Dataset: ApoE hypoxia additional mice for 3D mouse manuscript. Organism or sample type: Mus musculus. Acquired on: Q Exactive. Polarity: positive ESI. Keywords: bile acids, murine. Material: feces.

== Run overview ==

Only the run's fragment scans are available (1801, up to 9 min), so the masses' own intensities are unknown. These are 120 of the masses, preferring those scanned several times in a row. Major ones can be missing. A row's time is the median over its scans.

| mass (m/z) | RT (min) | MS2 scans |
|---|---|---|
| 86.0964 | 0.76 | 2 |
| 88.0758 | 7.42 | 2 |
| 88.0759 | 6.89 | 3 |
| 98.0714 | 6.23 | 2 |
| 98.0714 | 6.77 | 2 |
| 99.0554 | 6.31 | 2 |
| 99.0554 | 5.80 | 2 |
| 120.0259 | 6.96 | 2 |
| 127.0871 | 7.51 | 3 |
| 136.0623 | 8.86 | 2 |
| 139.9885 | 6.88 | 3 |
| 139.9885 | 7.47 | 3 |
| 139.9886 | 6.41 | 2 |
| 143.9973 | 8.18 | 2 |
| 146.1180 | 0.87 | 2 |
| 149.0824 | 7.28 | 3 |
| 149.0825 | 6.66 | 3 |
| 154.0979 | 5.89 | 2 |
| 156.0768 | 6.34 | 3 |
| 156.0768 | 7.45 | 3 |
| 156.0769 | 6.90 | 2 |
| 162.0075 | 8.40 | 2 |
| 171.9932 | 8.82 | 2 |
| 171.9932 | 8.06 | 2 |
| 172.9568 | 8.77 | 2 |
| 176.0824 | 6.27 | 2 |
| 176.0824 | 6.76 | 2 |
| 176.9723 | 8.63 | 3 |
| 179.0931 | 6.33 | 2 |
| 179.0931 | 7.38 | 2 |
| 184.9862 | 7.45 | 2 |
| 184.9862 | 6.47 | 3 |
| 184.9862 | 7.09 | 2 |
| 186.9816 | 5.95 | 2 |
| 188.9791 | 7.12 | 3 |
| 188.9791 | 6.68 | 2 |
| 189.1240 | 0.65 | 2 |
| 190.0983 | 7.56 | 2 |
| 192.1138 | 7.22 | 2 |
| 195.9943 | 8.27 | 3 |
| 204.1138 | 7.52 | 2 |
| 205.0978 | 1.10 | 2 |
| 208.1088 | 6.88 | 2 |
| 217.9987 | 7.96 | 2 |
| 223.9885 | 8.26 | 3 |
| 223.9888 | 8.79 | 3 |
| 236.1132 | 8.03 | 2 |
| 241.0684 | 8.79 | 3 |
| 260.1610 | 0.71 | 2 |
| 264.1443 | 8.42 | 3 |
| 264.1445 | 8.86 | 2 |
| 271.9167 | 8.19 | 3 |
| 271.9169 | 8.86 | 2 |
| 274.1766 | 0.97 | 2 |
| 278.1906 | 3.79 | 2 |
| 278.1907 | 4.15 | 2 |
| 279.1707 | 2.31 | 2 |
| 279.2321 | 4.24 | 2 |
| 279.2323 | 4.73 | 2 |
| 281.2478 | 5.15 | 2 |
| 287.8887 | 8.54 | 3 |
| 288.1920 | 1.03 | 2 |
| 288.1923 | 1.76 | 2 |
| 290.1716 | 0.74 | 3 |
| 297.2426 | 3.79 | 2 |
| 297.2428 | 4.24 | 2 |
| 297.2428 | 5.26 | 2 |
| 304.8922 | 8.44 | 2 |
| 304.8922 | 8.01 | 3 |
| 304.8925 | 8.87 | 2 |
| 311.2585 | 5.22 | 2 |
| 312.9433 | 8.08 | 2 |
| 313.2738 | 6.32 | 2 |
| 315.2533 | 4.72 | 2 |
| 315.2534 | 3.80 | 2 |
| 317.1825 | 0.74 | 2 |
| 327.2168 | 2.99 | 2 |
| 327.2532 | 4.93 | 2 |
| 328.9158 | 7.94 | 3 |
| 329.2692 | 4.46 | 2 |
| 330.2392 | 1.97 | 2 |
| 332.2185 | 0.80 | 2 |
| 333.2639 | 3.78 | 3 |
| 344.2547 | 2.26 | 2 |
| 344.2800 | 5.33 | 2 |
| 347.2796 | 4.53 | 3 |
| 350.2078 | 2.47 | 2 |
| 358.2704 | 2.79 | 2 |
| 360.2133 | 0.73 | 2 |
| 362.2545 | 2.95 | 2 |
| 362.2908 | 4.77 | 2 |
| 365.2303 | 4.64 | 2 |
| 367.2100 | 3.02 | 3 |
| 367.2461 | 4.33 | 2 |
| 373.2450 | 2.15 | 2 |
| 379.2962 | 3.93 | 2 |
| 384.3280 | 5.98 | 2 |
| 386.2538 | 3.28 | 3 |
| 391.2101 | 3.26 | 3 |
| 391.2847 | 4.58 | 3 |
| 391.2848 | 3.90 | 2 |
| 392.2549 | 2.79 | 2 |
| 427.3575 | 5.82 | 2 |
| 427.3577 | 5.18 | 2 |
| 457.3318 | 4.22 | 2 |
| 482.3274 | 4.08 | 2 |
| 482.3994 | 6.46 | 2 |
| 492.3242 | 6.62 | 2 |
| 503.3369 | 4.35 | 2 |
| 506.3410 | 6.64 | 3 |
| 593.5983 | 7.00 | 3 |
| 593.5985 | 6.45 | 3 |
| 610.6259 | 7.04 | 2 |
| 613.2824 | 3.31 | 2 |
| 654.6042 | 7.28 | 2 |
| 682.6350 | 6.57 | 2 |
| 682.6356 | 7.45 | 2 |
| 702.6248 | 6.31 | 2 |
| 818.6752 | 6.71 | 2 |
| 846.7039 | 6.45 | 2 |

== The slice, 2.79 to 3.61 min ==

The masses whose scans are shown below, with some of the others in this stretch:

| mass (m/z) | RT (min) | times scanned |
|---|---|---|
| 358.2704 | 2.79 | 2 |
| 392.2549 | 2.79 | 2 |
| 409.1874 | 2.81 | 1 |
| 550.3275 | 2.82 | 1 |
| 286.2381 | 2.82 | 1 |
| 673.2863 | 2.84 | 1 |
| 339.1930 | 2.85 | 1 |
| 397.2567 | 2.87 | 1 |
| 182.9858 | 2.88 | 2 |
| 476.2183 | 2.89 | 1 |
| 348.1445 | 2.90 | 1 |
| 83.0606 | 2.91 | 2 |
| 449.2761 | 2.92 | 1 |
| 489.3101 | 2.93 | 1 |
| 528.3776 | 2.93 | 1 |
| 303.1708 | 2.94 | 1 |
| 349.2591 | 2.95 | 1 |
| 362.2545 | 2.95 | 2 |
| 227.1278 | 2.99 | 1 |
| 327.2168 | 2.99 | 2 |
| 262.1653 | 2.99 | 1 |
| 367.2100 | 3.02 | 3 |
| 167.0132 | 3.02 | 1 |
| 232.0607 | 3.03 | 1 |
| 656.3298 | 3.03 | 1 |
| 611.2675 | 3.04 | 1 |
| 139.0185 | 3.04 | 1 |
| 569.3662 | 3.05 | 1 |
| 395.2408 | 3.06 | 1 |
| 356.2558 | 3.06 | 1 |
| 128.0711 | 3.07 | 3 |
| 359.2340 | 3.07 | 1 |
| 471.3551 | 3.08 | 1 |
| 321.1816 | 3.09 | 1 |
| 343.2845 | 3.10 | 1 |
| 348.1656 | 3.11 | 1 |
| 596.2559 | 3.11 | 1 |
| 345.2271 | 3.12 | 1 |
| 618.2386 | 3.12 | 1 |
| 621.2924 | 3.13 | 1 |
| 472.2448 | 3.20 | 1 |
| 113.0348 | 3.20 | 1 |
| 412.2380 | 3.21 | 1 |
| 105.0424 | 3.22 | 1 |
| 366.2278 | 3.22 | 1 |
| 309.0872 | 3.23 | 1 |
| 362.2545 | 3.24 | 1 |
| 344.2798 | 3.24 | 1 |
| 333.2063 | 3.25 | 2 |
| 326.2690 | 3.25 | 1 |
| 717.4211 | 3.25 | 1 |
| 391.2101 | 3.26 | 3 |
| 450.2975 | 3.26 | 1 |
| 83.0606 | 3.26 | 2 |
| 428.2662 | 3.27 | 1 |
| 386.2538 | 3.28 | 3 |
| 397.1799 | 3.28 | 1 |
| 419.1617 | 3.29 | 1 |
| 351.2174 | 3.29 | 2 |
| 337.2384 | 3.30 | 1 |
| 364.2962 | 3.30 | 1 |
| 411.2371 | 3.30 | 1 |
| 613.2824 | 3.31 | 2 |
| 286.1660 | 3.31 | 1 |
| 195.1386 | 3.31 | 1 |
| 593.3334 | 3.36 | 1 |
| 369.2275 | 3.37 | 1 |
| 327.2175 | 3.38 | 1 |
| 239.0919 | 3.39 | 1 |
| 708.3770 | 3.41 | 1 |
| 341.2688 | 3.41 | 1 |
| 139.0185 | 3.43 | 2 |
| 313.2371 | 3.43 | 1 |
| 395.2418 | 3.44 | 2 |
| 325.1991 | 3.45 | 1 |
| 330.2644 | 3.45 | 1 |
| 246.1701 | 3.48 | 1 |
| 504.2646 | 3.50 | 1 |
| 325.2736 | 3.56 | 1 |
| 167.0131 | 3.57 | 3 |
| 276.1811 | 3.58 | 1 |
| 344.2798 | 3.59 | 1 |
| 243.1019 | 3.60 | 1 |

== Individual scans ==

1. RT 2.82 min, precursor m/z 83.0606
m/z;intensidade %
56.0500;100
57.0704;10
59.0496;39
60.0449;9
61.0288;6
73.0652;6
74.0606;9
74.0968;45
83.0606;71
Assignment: [M+H]+ of C4H6N2; best candidate, uncertain: Fomepizole, Cc1cn[nH]c1. Class: Azoles.
Peak formulas, by exact mass:
  m/z 83.0606 precursor
  m/z 56.0500 C3H6N+ (loss of HCN)
Candidates for C4H6N2 [M+H]+, with the chance of each:
  Fomepizole, Cc1cn[nH]c1 0.63
  4-methylimidazole, Cc1cnc[nH]1 0.06
  other 0.31

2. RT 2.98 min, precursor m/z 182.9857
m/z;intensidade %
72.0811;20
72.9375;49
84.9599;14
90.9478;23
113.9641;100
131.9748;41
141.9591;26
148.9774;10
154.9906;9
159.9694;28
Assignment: Likely inorganic or metal-containing ion.

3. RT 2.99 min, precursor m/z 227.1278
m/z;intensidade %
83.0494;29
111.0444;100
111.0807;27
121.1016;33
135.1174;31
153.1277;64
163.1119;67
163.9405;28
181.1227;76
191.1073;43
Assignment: The ion is best explained as C12H19O4+.
Peak formulas, by exact mass:
  m/z 191.1073 C12H15O2+ (loss of 2 H2O)
  m/z 181.1227 C11H17O2+ (loss of CH2O2)
  m/z 163.1119 C11H15O+ (loss of CH2O2 + H2O)
  m/z 153.1277 C10H17O+ (loss of C2H2O3)
  m/z 135.1174 C10H15+ (loss of C2H4O4)
  m/z 121.1016 C9H13+
  m/z 111.0807 C7H11O+
  m/z 111.0444 C6H7O2+
  m/z 83.0494 C5H7O+

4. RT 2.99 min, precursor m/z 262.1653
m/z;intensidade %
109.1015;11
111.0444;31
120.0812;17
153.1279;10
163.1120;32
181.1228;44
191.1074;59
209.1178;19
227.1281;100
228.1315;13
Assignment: The ion is C12H24NO5+.
Peak formulas, by exact mass:
  m/z 227.1281 C12H19O4+ (loss of H2O + NH3)
  m/z 209.1178 C12H17O3+ (loss of 2 H2O + NH3)
  m/z 191.1074 C12H15O2+
  m/z 181.1228 C11H17O2+
  m/z 163.1120 C11H15O+
  m/z 153.1279 C10H17O+
  m/z 111.0444 C6H7O2+
  m/z 109.1015 C8H13+

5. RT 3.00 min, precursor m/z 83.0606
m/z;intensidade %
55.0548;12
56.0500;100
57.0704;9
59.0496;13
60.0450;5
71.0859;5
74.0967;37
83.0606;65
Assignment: [M+H]+ of C4H6N2; best candidate, uncertain: Fomepizole, Cc1cn[nH]c1.
Peak formulas, by exact mass:
  m/z 83.0606 precursor
  m/z 56.0500 C3H6N+ (loss of HCN)
Candidates for C4H6N2 [M+H]+, with the chance of each:
  Fomepizole, Cc1cn[nH]c1 0.63
  4-methylimidazole, Cc1cnc[nH]1 0.06
  other 0.31

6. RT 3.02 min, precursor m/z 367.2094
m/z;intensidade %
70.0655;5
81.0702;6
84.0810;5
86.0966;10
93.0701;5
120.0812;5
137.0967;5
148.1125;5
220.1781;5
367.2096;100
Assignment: Ion C16H27N6O4+; neutral C16H26N6O4, RDBE 7; structure open.
Peak formulas, by exact mass:
  m/z 367.2096 precursor
  m/z 220.1781 C8H22N5O2+
  m/z 148.1125 C10H14N+
  m/z 137.0967 C9H13O+
  m/z 120.0812 C8H10N+
  m/z 93.0701 C7H9+
  m/z 86.0966 C5H12N+
  m/z 84.0810 C5H10N+
  m/z 81.0702 C6H9+
  m/z 70.0655 C4H8N+

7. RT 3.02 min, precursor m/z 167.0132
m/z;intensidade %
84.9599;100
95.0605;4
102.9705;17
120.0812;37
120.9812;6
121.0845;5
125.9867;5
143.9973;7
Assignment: Likely calcium adduct ion: CaC5H7N2O2+.

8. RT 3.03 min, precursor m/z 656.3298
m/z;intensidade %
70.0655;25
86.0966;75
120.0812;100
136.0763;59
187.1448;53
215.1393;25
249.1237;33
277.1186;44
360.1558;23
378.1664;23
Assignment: Ion C33H46N5O9+, likely [M+H]+ of C33H45N5O9; structure open. Class: Carboxylic acids and derivatives.
Peak formulas, by exact mass:
  m/z 378.1664 C18H24N3O6+
  m/z 360.1558 C18H22N3O5+
  m/z 277.1186 C14H17N2O4+
  m/z 249.1237 C13H17N2O3+
  m/z 215.1393 C10H19N2O3+
  m/z 187.1448 C9H19N2O2+
  m/z 136.0763 C8H10NO+
  m/z 120.0812 C8H10N+
  m/z 86.0966 C5H12N+
  m/z 70.0655 C4H8N+
Candidates for C33H45N5O9 [M+H]+, with the chance of each:
  CCC(C)C(NC(=O)C(NC(=O)C(CCC(=O)O)NC(=O)C(N)Cc1ccccc1)C(C)O)C(=O)NC(Cc1ccccc1)C(=O)O (in silico) 0.07
  CC(C)CC(NC(=O)C(NC(=O)C(CCC(=O)O)NC(=O)C(N)Cc1ccccc1)C(C)O)C(=O)NC(Cc1ccccc1)C(=O)O (in silico) 0.06
  other 0.87

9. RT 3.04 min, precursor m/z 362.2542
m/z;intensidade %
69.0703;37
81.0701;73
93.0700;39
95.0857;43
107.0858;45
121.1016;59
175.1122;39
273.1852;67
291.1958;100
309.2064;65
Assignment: The ion is C18H36NO6+.
Peak formulas, by exact mass:
  m/z 309.2064 C18H29O4+ (loss of 2 H2O + NH3)
  m/z 291.1958 C18H27O3+
  m/z 273.1852 C18H25O2+
  m/z 175.1122 C12H15O+
  m/z 121.1016 C9H13+
  m/z 107.0858 C8H11+
  m/z 95.0857 C7H11+
  m/z 93.0700 C7H9+
  m/z 81.0701 C6H9+
  m/z 69.0703 C5H9+

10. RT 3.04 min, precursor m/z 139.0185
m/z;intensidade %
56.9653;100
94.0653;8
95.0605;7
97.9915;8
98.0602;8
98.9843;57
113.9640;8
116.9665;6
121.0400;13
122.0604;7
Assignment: No confident match or formula.

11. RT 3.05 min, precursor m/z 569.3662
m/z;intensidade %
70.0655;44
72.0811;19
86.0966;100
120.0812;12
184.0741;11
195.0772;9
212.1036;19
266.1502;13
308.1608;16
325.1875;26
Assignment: Ion C27H49N6O7+, likely [M+H]+ of C27H48N6O7; structure open.
Peak formulas, by exact mass:
  m/z 325.1875 C15H25N4O4+
  m/z 308.1608 C15H22N3O4+
  m/z 266.1502 C13H20N3O3+
  m/z 212.1036 C9H14N3O3+
  m/z 195.0772 C9H11N2O3+
  m/z 120.0812 C8H10N+
  m/z 86.0966 C5H12N+
  m/z 72.0811 C4H10N+
  m/z 70.0655 C4H8N+

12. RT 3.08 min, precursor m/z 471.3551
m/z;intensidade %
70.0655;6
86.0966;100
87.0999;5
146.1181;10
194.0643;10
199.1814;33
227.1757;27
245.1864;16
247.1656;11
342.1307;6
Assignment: Ion C24H47N4O5+, likely [M+H]+ of C24H46N4O5; structure open.
Peak formulas, by exact mass:
  m/z 247.1656 C11H23N2O4+
  m/z 245.1864 C12H25N2O3+
  m/z 227.1757 C12H23N2O2+
  m/z 199.1814 C11H23N2O+
  m/z 146.1181 C7H16NO2+
  m/z 86.0966 C5H12N+
  m/z 70.0655 C4H8N+

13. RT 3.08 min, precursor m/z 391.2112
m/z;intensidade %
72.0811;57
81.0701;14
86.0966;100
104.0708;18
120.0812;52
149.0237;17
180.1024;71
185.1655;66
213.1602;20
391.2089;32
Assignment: Fragments with one fitting formula: 120.0812 C8H10N+, 104.0708 C4H10NO2+, 86.0966 C5H12N+, 81.0701 C6H9+, 72.0811 C4H10N+. Commonly read as 120.0812 (phenylalanine immonium), 86.0966 (leucine or isoleucine immonium), though other structures fit. Formula candidates: C17H32ClN4O4+, score 0.19.

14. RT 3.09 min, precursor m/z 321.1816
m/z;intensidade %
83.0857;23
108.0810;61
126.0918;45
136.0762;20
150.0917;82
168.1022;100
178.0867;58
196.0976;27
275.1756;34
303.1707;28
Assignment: Ion C17H25N2O4+, likely [M+H]+ of C17H24N2O4; structure open.
Peak formulas, by exact mass:
  m/z 303.1707 C17H23N2O3+ (loss of H2O)
  m/z 275.1756 C16H23N2O2+ (loss of CH2O2)
  m/z 196.0976 C10H14NO3+
  m/z 178.0867 C10H12NO2+
  m/z 168.1022 C9H14NO2+
  m/z 150.0917 C9H12NO+
  m/z 136.0762 C8H10NO+
  m/z 126.0918 C7H12NO+
  m/z 108.0810 C7H10N+
  m/z 83.0857 C6H11+

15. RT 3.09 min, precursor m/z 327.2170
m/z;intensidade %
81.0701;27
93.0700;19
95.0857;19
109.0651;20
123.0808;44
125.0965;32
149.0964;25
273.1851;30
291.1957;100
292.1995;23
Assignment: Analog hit: FA 18:2;O3 | [M+H-2H2O]+ | delta +34.0055 | +H2O2. That gives C18H31O5+. The scaffold is a hypothesis.
Peak formulas, by exact mass:
  m/z 291.1957 C18H27O3+ (loss of 2 H2O)
  m/z 273.1851 C18H25O2+ (loss of 3 H2O)
  m/z 149.0964 C10H13O+
  m/z 125.0965 C8H13O+
  m/z 123.0808 C8H11O+
  m/z 109.0651 C7H9O+
  m/z 95.0857 C7H11+
  m/z 93.0700 C7H9+
  m/z 81.0701 C6H9+

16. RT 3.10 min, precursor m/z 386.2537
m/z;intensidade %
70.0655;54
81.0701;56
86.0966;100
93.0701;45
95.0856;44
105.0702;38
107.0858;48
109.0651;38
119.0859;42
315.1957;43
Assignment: The ion is C20H36NO6+.
Peak formulas, by exact mass:
  m/z 315.1957 C20H27O3+
  m/z 119.0859 C9H11+
  m/z 109.0651 C7H9O+
  m/z 107.0858 C8H11+
  m/z 105.0702 C8H9+
  m/z 95.0856 C7H11+
  m/z 93.0701 C7H9+
  m/z 81.0701 C6H9+

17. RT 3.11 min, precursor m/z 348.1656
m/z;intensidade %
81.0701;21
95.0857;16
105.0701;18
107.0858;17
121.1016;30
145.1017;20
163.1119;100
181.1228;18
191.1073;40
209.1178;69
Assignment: Ion C15H26NO8+, likely [M+NH4]+ of C15H22O8; structure open.
Peak formulas, by exact mass:
  m/z 209.1178 C12H17O3+
  m/z 191.1073 C12H15O2+
  m/z 181.1228 C11H17O2+
  m/z 163.1119 C11H15O+
  m/z 145.1017 C11H13+
  m/z 121.1016 C9H13+
  m/z 107.0858 C8H11+
  m/z 105.0701 C8H9+
  m/z 95.0857 C7H11+
  m/z 81.0701 C6H9+

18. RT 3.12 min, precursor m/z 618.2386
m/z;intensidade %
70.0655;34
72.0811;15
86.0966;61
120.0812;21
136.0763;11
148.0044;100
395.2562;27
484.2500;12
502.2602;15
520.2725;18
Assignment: Ion C26H45NNaO10S2+, likely [M+Na]+ of C26H45NO10S2; structure open. Class: Steroids and steroid derivatives.
Peak formulas, by exact mass:
  m/z 520.2725 C26H43NNaO6S+ (loss of H2O4S)
  m/z 484.2500 C25H40O7S+•
  m/z 148.0044 C2H7NNaO3S+
  m/z 136.0763 C8H10NO+
  m/z 120.0812 C8H10N+
  m/z 86.0966 C5H12N+
  m/z 72.0811 C4H10N+
  m/z 70.0655 C4H8N+
Candidates for C26H45NO10S2 [M+Na]+, with the chance of each:
  CC(CCC(=O)NCCS(=O)(=O)O)C1CCC2C3C(OS(=O)(=O)O)CC4CC(O)CCC4(C)C3CC(O)C12C 0.10
  3-Sulfocholyltaurine, CC(CCC(=O)NCCS(=O)(=O)O)C1CCC2C3C(O)CC4CC(OS(=O)(=O)O)CCC4(C)C3CC(O)C12C 0.09
  CC(CCC(=O)NCCS(=O)(=O)O)C1CCC2C3C(OS(=O)(=O)O)C(O)C4CC(O)CCC4(C)C3CCC12C 0.06
  other 0.75

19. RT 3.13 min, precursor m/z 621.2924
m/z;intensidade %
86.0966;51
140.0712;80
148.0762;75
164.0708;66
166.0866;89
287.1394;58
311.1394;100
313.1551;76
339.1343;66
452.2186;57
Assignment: Ion C33H41N4O8+, likely [M+H]+ of C33H40N4O8; structure open. Class: Tetrapyrroles and derivatives.
Peak formulas, by exact mass:
  m/z 452.2186 C25H30N3O5+
  m/z 339.1343 C19H19N2O4+
  m/z 313.1551 C18H21N2O3+
  m/z 311.1394 C18H19N2O3+
  m/z 287.1394 C16H19N2O3+
  m/z 166.0866 C9H12NO2+
  m/z 164.0708 C9H10NO2+
  m/z 148.0762 C9H10NO+
  m/z 140.0712 C7H10NO2+
  m/z 86.0966 C5H12N+

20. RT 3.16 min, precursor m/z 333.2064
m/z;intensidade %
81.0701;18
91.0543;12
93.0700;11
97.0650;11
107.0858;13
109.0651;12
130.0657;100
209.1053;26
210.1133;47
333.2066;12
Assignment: The ion is C20H29O4+. Some main peaks are unassigned, so the spectrum may be mixed.

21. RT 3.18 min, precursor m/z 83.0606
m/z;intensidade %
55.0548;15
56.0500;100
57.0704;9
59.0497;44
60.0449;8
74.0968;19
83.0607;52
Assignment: [M+H]+ of C4H6N2; best candidate, uncertain: Fomepizole, Cc1cn[nH]c1. Class: Azoles.
Peak formulas, by exact mass:
  m/z 83.0607 precursor
  m/z 56.0500 C3H6N+ (loss of HCN)
Candidates for C4H6N2 [M+H]+, with the chance of each:
  Fomepizole, Cc1cn[nH]c1 0.63
  4-methylimidazole, Cc1cnc[nH]1 0.06
  other 0.31

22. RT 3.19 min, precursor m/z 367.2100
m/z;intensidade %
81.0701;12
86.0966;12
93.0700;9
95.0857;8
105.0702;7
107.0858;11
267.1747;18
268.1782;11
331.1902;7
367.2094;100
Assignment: Precursor loses 2 H2O to 331.1902. Fragments with one fitting formula: 107.0858 C8H11+, 105.0702 C8H9+, 95.0857 C7H11+, 93.0700 C7H9+, 86.0966 C5H12N+, 81.0701 C6H9+. Commonly read as 86.0966 (leucine or isoleucine immonium), though other structures fit.

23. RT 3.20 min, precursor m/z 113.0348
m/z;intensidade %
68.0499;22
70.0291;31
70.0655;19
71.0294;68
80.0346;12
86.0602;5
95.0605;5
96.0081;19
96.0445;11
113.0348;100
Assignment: The ion is C4H5N2O2+.

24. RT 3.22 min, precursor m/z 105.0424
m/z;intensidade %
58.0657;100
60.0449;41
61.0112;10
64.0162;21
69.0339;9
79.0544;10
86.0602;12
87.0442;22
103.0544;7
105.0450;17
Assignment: The ion is C4H6N2Na+. Another ion of the same compound would help confirm this. Some main peaks are unassigned, so the spectrum may be mixed.

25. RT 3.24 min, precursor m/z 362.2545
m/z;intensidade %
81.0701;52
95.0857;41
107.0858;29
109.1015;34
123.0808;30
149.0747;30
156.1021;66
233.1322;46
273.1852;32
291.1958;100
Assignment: The ion is C18H36NO6+.
Peak formulas, by exact mass:
  m/z 291.1958 C18H27O3+
  m/z 273.1852 C18H25O2+
  m/z 156.1021 C8H14NO2+
  m/z 123.0808 C8H11O+
  m/z 109.1015 C8H13+
  m/z 107.0858 C8H11+
  m/z 95.0857 C7H11+
  m/z 81.0701 C6H9+

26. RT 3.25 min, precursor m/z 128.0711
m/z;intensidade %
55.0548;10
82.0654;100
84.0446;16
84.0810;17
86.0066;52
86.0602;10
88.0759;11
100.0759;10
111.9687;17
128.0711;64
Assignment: The ion is C6H10NO2+.
Peak formulas, by exact mass:
  m/z 128.0711 precursor
  m/z 100.0759 C5H10NO+ (loss of CO)
  m/z 86.0602 C4H8NO+ (loss of C2H2O)
  m/z 84.0810 C5H10N+ (loss of CO2)
  m/z 84.0446 C4H6NO+ (loss of C2H4O)
  m/z 82.0654 C5H8N+ (loss of CH2O2)
  m/z 55.0548 C4H7+ (loss of C2H3NO2)
Candidates for C6H11NO3 [M+H-H2O]+, with the chance of each:
  Allysine, NC(CCCC=O)C(=O)O 0.07
  5-oxo-norleucine, CC(=O)CCC(N)C(=O)O 0.04
  4-amino-5-oxohexanoic acid, CC(=O)C(N)CCC(=O)O 0.04
  other 0.85

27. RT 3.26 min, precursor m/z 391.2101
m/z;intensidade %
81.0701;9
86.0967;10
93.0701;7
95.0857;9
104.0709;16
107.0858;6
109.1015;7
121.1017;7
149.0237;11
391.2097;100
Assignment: Fragments with one fitting formula: 121.1017 C9H13+, 109.1015 C8H13+, 107.0858 C8H11+, 104.0709 C4H10NO2+, 95.0857 C7H11+, 93.0701 C7H9+, 86.0967 C5H12N+, 81.0701 C6H9+. Commonly read as 86.0967 (leucine or isoleucine immonium), though other structures fit.

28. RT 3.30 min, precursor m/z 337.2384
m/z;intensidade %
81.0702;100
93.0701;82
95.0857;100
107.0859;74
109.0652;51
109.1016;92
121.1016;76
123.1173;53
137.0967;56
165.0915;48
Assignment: Fragments with one fitting formula: 137.0967 C9H13O+, 123.1173 C9H15+, 121.1016 C9H13+, 109.1016 C8H13+, 109.0652 C7H9O+, 107.0859 C8H11+, 95.0857 C7H11+, 93.0701 C7H9+, 81.0702 C6H9+.

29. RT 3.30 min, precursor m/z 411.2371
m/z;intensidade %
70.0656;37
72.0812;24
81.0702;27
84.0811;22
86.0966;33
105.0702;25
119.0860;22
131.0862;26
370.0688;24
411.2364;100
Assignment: Fragments with one fitting formula: 131.0862 C10H11+, 119.0860 C9H11+, 105.0702 C8H9+, 86.0966 C5H12N+, 84.0811 C5H10N+, 81.0702 C6H9+, 72.0812 C4H10N+, 70.0656 C4H8N+. Commonly read as 86.0966 (leucine or isoleucine immonium), 84.0811 (lysine or pipecolate immonium), 70.0656 (proline immonium), though other structures fit. Formula candidates: C21H32N4NaO3+, score 0.10.

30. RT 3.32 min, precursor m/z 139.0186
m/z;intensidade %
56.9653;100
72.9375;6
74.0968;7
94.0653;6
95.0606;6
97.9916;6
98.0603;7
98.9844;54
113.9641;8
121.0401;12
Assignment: Unknown.

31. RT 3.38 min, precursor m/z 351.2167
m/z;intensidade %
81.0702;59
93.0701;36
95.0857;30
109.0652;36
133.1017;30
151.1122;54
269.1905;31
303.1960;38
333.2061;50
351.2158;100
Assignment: Precursor loses H2O to 333.2061. Fragments with one fitting formula: 151.1122 C10H15O+, 133.1017 C10H13+, 109.0652 C7H9O+, 95.0857 C7H11+, 93.0701 C7H9+, 81.0702 C6H9+.

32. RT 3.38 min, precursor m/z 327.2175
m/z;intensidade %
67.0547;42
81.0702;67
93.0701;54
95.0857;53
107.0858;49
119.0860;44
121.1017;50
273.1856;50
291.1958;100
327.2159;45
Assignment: Precursor loses 2 H2O to 291.1958, 3 H2O to 273.1856. Fragments with one fitting formula: 121.1017 C9H13+, 119.0860 C9H11+, 107.0858 C8H11+, 95.0857 C7H11+, 93.0701 C7H9+, 81.0702 C6H9+, 67.0547 C5H7+.

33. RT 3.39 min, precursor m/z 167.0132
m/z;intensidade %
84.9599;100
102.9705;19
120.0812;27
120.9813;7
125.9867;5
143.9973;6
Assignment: Likely calcium adduct ion: CaC5H7N2O2+.

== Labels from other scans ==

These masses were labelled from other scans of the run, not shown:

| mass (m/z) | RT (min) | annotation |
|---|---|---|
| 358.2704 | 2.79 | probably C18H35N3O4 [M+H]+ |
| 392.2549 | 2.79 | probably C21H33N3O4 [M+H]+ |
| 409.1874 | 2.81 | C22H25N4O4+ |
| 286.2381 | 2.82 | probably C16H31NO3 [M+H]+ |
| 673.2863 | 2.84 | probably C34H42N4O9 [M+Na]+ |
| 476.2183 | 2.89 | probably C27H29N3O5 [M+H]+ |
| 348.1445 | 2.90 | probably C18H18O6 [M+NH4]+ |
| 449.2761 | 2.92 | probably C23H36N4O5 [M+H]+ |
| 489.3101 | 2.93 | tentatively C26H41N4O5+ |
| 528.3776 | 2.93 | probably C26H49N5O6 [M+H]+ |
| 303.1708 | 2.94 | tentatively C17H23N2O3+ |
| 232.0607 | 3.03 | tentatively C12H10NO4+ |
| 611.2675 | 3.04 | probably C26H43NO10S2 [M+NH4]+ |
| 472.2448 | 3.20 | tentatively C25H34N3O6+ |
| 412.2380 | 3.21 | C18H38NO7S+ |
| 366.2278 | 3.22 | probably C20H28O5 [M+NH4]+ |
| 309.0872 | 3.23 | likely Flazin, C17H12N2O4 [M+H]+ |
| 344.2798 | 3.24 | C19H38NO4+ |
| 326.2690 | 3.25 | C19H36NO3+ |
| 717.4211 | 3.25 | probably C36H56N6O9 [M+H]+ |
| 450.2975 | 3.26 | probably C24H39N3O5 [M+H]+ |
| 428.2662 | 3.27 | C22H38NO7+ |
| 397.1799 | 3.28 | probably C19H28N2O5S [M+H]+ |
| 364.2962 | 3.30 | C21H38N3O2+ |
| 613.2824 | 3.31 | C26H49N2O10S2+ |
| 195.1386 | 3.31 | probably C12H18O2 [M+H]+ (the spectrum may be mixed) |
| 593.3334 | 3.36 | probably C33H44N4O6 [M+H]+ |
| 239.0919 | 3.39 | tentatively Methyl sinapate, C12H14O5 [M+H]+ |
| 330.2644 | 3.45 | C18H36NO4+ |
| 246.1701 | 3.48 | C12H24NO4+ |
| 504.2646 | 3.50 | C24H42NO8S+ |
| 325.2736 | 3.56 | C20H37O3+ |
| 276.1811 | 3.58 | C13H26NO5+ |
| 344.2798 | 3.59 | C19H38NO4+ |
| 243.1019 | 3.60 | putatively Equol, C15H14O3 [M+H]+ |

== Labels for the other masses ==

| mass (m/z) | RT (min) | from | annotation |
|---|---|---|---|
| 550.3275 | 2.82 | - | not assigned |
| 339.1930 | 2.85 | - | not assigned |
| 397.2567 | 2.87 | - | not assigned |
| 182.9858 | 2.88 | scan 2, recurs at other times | probably an inorganic or metal-containing ion (perhaps background, or a peak's tail) |
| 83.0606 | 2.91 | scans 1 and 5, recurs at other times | tentatively Fomepizole, C4H6N2 [M+H]+ (perhaps background, or a peak's tail) |
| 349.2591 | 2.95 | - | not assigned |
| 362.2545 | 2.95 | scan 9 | C18H36NO6+ |
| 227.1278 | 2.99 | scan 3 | C12H19O4+ |
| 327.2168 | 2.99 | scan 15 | C18H31O5+ |
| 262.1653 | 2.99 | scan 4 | C12H24NO5+ |
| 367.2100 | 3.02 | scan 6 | C16H27N6O4+ |
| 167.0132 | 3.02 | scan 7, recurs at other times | probably a calcium adduct ion (perhaps background, or a peak's tail) |
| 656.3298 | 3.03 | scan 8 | probably C33H45N5O9 [M+H]+ |
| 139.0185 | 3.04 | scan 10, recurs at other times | not assigned (perhaps background, or a peak's tail) |
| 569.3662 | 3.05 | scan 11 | probably C27H48N6O7 [M+H]+ |
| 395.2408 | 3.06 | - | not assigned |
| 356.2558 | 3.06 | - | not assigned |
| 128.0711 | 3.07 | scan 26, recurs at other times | C6H10NO2+ (perhaps background, or a peak's tail) |
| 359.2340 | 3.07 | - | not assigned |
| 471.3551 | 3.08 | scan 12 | probably C24H46N4O5 [M+H]+ |
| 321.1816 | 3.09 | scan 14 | probably C17H24N2O4 [M+H]+ |
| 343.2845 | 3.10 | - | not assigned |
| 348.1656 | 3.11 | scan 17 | probably C15H22O8 [M+NH4]+ |
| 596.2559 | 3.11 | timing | probably [M+H]+ of the molecule that gives 618.2386 (C26H45NO10S2) |
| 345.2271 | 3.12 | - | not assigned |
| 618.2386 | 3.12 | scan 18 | probably C26H45NO10S2 [M+Na]+ |
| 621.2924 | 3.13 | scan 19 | probably C33H40N4O8 [M+H]+ |
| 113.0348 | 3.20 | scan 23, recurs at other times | probably C4H5N2O2+ (perhaps background, or a peak's tail) |
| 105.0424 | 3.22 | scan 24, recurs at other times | probably C4H6N2Na+ (the spectrum may be mixed) (perhaps background, or a peak's tail) |
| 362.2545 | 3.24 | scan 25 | C18H36NO6+ |
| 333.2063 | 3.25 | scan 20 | probably C20H29O4+ (the spectrum may be mixed) |
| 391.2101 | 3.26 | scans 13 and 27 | not assigned |
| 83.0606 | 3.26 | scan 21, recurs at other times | tentatively Fomepizole, C4H6N2 [M+H]+ (perhaps background, or a peak's tail) |
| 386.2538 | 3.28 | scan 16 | C20H36NO6+ |
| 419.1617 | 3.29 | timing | probably [M+Na]+ of the molecule that gives 397.1799 (C19H28N2O5S) |
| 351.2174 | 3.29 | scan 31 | not assigned |
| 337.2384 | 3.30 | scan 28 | not assigned |
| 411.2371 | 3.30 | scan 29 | not assigned |
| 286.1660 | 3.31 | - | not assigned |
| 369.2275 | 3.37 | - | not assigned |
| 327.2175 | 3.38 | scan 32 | not assigned |
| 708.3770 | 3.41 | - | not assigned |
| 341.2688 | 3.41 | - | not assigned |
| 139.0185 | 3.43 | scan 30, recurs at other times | not assigned (perhaps background, or a peak's tail) |
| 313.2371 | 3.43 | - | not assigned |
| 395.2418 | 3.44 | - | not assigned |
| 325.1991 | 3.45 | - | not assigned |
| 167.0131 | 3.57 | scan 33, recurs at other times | probably a calcium adduct ion (perhaps background, or a peak's tail) |

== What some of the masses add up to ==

- At 3.12 min, 2 masses probably come from one molecule, C26H45NO10S2: 618.2386 [M+Na]+ and 596.2559 [M+H]+.
- At 3.28 min, 2 masses probably come from one molecule, C19H28N2O5S: 397.1799 [M+H]+ and 419.1617 [M+Na]+.